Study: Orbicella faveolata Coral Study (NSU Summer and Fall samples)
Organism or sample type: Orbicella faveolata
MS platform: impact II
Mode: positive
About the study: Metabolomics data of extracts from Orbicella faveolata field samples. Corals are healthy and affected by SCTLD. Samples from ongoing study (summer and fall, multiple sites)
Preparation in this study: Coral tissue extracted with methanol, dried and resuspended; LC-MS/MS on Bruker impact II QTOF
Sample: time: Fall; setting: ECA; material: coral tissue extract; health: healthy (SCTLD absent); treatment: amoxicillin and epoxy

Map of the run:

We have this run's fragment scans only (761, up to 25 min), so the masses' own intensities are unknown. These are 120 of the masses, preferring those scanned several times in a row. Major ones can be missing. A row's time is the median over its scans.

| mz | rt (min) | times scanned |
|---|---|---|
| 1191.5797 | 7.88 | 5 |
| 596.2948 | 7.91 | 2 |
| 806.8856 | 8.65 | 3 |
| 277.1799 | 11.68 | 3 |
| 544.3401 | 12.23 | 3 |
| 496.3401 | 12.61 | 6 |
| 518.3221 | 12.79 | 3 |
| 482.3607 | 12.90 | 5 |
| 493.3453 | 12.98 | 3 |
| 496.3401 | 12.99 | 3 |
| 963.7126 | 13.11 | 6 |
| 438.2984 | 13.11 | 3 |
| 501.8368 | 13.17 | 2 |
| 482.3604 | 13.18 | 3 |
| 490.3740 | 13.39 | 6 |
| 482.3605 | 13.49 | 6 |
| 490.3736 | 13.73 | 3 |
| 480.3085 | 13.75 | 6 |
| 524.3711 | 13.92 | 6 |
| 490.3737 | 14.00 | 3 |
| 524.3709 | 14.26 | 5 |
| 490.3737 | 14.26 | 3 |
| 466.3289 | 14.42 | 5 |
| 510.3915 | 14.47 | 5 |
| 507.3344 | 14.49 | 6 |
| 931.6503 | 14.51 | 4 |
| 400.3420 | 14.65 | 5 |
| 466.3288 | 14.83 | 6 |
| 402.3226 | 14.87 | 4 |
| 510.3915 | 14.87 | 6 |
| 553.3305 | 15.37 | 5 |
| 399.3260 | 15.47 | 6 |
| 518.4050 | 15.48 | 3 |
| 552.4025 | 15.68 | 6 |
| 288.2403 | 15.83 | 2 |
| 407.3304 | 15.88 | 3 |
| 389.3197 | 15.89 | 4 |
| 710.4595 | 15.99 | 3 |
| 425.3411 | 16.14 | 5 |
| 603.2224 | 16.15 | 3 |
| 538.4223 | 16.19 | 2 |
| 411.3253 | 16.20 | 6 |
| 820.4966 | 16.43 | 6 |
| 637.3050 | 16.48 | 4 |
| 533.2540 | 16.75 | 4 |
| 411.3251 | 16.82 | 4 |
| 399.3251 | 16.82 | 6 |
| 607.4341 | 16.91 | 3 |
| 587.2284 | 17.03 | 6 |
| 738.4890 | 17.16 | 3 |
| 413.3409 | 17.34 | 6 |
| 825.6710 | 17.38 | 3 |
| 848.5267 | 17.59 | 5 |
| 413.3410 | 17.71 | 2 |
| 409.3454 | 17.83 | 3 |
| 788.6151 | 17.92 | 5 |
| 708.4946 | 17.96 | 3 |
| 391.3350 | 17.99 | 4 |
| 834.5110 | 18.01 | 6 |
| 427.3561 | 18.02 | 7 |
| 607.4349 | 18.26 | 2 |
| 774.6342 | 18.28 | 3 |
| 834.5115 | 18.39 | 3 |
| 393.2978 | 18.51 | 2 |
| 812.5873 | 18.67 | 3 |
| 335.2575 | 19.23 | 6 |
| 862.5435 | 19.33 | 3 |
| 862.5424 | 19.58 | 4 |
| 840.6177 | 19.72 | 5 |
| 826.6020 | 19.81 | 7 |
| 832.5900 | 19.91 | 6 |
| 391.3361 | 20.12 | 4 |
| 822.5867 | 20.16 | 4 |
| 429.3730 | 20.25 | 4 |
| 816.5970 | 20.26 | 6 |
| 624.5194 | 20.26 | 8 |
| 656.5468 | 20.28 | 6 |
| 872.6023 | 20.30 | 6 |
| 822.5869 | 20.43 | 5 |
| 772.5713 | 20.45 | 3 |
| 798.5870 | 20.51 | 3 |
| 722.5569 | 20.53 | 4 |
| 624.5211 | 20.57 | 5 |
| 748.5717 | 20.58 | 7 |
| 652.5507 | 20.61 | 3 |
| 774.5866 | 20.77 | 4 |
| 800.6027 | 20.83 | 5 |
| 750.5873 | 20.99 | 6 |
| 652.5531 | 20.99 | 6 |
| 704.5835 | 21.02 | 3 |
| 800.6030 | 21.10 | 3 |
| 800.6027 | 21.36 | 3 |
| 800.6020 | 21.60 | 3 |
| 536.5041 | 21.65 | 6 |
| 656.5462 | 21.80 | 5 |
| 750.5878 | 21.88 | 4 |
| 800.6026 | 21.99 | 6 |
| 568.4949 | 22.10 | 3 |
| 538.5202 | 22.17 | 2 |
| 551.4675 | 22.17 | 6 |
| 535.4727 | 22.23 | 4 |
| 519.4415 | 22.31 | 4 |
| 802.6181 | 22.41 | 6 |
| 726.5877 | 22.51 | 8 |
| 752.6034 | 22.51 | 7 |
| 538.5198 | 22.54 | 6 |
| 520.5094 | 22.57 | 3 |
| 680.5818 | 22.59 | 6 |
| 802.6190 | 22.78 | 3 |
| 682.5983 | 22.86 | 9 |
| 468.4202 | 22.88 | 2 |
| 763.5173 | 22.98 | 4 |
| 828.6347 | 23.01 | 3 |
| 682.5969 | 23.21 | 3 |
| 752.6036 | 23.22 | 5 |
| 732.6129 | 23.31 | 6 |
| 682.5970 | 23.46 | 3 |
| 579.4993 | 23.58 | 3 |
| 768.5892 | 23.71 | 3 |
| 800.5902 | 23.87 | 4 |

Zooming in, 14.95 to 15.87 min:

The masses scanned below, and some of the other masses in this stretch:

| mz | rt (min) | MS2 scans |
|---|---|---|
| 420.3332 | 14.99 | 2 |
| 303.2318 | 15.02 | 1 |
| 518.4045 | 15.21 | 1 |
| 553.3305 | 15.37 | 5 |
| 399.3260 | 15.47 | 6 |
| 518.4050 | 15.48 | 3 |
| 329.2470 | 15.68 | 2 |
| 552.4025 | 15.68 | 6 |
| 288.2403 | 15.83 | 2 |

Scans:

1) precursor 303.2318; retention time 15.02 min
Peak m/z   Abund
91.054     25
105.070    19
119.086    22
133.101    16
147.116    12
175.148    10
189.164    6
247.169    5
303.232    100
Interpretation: Ion formula C20H31O2+; adduct and structure open. (p = 1.00).
Assigned peaks:
- 91.054 C7H7+
- 105.070 C8H9+
- 119.086 C9H11+
- 133.101 C10H13+
- 147.116 C11H15+
- 175.148 C13H19+
- 189.164 C14H21+
- 247.169 C16H23O2+ (C4H8 lost)
- 303.232 C20H31O2+ (precursor)

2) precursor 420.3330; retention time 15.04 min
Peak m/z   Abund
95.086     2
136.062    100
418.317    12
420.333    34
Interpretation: Ion formula C23H42N5O2+; adduct and structure open. This ion alone may not settle the call. (p = 0.94).
Assigned peaks:
- 136.062 C5H6N5+
- 420.333 C23H42N5O2+ (precursor)

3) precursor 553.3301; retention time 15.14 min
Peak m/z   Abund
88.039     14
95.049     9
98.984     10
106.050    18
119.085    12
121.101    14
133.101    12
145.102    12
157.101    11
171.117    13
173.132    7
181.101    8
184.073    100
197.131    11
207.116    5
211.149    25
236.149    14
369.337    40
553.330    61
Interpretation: Low-mass fragments fit 173.132 C13H17+, 171.117 C13H15+, 157.101 C12H13+, 145.102 C11H13+, 133.101 C10H13+, 121.101 C9H13+, 119.085 C9H11+, 106.050 C3H8NO3+, 88.039 C3H6NO2+. Ranked ion formulas (unconfirmed): C29H49N2O6S+, score 0.14.

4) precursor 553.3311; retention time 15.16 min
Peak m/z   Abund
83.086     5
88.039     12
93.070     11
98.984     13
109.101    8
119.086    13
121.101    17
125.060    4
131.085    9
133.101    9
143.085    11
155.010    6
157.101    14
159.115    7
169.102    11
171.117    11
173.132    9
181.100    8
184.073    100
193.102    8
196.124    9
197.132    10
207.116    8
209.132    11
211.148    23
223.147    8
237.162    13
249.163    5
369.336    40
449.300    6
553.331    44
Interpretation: Low-mass fragments fit 173.132 C13H17+, 171.117 C13H15+, 169.102 C13H13+, 157.101 C12H13+, 143.085 C11H11+, 133.101 C10H13+, 131.085 C10H11+, 121.101 C9H13+, 119.086 C9H11+, 109.101 C8H13+, 93.070 C7H9+, 88.039 C3H6NO2+, 83.086 C6H11+.

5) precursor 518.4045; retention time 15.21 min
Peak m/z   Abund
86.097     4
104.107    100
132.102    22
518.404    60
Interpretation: Tentatively LDGCC 18:0, CCCCCCCCCCCCCCCCCC(=O)OCC(O)COC(OCC[N+](C)(C)C)C(=O)[O-] or a related isomer (C28H55NO7, [M+H]+). (p = 0.61).
Assigned peaks:
- 104.107 C5H14NO+
- 132.102 C6H14NO2+
- 518.404 C28H56NO7+ (precursor)

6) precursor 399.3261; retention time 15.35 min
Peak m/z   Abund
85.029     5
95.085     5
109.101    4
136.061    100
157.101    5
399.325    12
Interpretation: Ion formula probably C27H43O2+. The call may need more than this one scan. Some main peaks are unassigned, so the spectrum may be mixed.

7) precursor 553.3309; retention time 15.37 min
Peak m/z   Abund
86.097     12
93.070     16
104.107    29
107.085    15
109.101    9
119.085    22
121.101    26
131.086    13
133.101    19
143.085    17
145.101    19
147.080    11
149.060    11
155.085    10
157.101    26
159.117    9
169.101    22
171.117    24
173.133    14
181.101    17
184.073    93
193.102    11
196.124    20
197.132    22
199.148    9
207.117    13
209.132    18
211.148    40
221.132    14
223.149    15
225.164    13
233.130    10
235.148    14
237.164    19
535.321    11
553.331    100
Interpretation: Losses from the precursor: H2O to 535.321. Low-mass fragments fit 173.133 C13H17+, 171.117 C13H15+, 169.101 C13H13+, 159.117 C12H15+, 157.101 C12H13+, 155.085 C12H11+, 145.101 C11H13+, 143.085 C11H11+, 133.101 C10H13+, 131.086 C10H11+, 121.101 C9H13+, 119.085 C9H11+, 109.101 C8H13+, 107.085 C8H11+, 104.107 C5H14NO+, 93.070 C7H9+, 86.097 C5H12N+.

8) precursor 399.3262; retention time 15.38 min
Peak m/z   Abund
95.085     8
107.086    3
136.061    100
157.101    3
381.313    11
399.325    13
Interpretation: Ion formula probably C27H43O2+. The call may need more than this one scan. Some main peaks are unassigned, so the spectrum may be mixed.

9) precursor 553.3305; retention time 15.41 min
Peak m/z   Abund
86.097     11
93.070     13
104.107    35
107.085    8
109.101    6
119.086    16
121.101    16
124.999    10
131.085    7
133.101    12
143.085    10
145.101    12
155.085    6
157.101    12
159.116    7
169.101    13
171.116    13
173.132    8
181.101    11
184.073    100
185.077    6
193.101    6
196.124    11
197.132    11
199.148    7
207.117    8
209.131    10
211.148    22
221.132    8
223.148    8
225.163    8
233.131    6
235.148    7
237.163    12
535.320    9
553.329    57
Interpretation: Low-mass fragments fit 173.132 C13H17+, 171.116 C13H15+, 169.101 C13H13+, 159.116 C12H15+, 157.101 C12H13+, 155.085 C12H11+, 145.101 C11H13+, 143.085 C11H11+, 133.101 C10H13+, 131.085 C10H11+, 121.101 C9H13+, 119.086 C9H11+, 109.101 C8H13+, 107.085 C8H11+, 104.107 C5H14NO+, 93.070 C7H9+, 86.097 C5H12N+.

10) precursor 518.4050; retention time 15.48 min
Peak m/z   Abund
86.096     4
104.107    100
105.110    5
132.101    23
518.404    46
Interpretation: Tentatively LDGCC 18:0, CCCCCCCCCCCCCCCCCC(=O)OCC(O)COC(OCC[N+](C)(C)C)C(=O)[O-] or a related isomer (C28H55NO7, [M+H]+). (p = 0.61).
Assigned peaks:
- 86.096 C5H12N+
- 104.107 C5H14NO+
- 132.101 C6H14NO2+
- 518.404 C28H56NO7+ (precursor)

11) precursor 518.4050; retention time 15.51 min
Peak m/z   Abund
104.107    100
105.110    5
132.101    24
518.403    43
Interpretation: Tentatively LDGCC 18:0, CCCCCCCCCCCCCCCCCC(=O)OCC(O)COC(OCC[N+](C)(C)C)C(=O)[O-] or a related isomer (C28H55NO7, [M+H]+). (p = 0.63).
Assigned peaks:
- 104.107 C5H14NO+
- 132.101 C6H14NO2+
- 518.403 C28H56NO7+ (precursor)

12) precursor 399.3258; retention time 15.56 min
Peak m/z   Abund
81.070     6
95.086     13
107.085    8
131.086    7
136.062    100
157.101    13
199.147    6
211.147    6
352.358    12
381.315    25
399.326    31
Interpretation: Ion formula probably C27H43O2+. The call may need more than this one scan. Some main peaks are unassigned, so the spectrum may be mixed.

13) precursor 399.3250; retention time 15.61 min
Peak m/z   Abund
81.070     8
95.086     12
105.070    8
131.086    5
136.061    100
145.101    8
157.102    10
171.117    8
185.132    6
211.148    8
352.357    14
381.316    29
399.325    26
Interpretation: Ion formula probably C27H43O2+. The call may need more than this one scan. Some main peaks are unassigned, so the spectrum may be mixed.

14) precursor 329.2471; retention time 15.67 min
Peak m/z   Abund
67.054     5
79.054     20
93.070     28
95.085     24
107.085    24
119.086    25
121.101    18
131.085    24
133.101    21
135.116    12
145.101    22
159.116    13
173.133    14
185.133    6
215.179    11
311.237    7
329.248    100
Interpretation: [M+H]+ of C22H32O2. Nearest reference: FA 22:6; the fit is partial.
Assigned peaks:
- 67.054 C5H7+
- 79.054 C6H7+
- 93.070 C7H9+
- 95.085 C7H11+
- 107.085 C8H11+
- 119.086 C9H11+
- 121.101 C9H13+
- 131.085 C10H11+
- 133.101 C10H13+
- 135.116 C10H15+
- 145.101 C11H13+
- 159.116 C12H15+
- 173.133 C13H17+
- 185.133 C14H17+
- 215.179 C16H23+
- 311.237 C22H31O+ (H2O lost)
- 329.248 C22H33O2+ (precursor)

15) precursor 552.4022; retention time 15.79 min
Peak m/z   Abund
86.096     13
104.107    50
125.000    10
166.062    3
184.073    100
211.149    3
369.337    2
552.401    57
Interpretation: Lipid: LPC 20:0 (C28H58NO7P, [M+H]+).
Assigned peaks:
- 86.096 C5H12N+
- 104.107 C5H14NO+
- 125.000 C2H6O4P+
- 552.401 C28H59NO7P+ (precursor)

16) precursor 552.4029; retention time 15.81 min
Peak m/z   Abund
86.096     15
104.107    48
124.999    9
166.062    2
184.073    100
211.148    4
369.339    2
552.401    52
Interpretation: lysophosphatidylcholine; LPC 20:0; C28H58NO7P; [M+H]+.
Assigned peaks:
- 86.096 C5H12N+
- 104.107 C5H14NO+
- 124.999 C2H6O4P+
- 211.148 C16H19+
- 552.401 C28H59NO7P+ (precursor)

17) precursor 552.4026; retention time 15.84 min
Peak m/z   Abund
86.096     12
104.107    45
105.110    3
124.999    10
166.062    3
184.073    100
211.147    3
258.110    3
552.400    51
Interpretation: Fragments are those of a lysophosphatidylcholine. Mass fits LPC 20:0, C28H58NO7P, as [M+H]+. Branching and the place of the chain on the backbone are not determined.
Assigned peaks:
- 86.096 C5H12N+
- 104.107 C5H14NO+
- 124.999 C2H6O4P+
- 552.400 C28H59NO7P+ (precursor)

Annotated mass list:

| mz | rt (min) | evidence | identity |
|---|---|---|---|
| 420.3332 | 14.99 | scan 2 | probably C23H42N5O2+ |
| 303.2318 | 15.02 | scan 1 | C20H31O2+ |
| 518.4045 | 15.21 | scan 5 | tentatively LDGCC 18:0 or an isomer, C28H55NO7 [M+H]+ |
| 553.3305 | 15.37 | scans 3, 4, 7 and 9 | unlabelled |
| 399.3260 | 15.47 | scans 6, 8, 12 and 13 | tentatively C27H43O2+ (the spectrum may be mixed) |
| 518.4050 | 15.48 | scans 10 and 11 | tentatively LDGCC 18:0 or an isomer, C28H55NO7 [M+H]+ |
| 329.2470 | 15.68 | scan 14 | tentatively FA 22:6 or an isomer, C22H32O2 [M+H]+ |
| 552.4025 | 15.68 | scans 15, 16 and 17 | LPC 20:0, C28H58NO7P [M+H]+ |
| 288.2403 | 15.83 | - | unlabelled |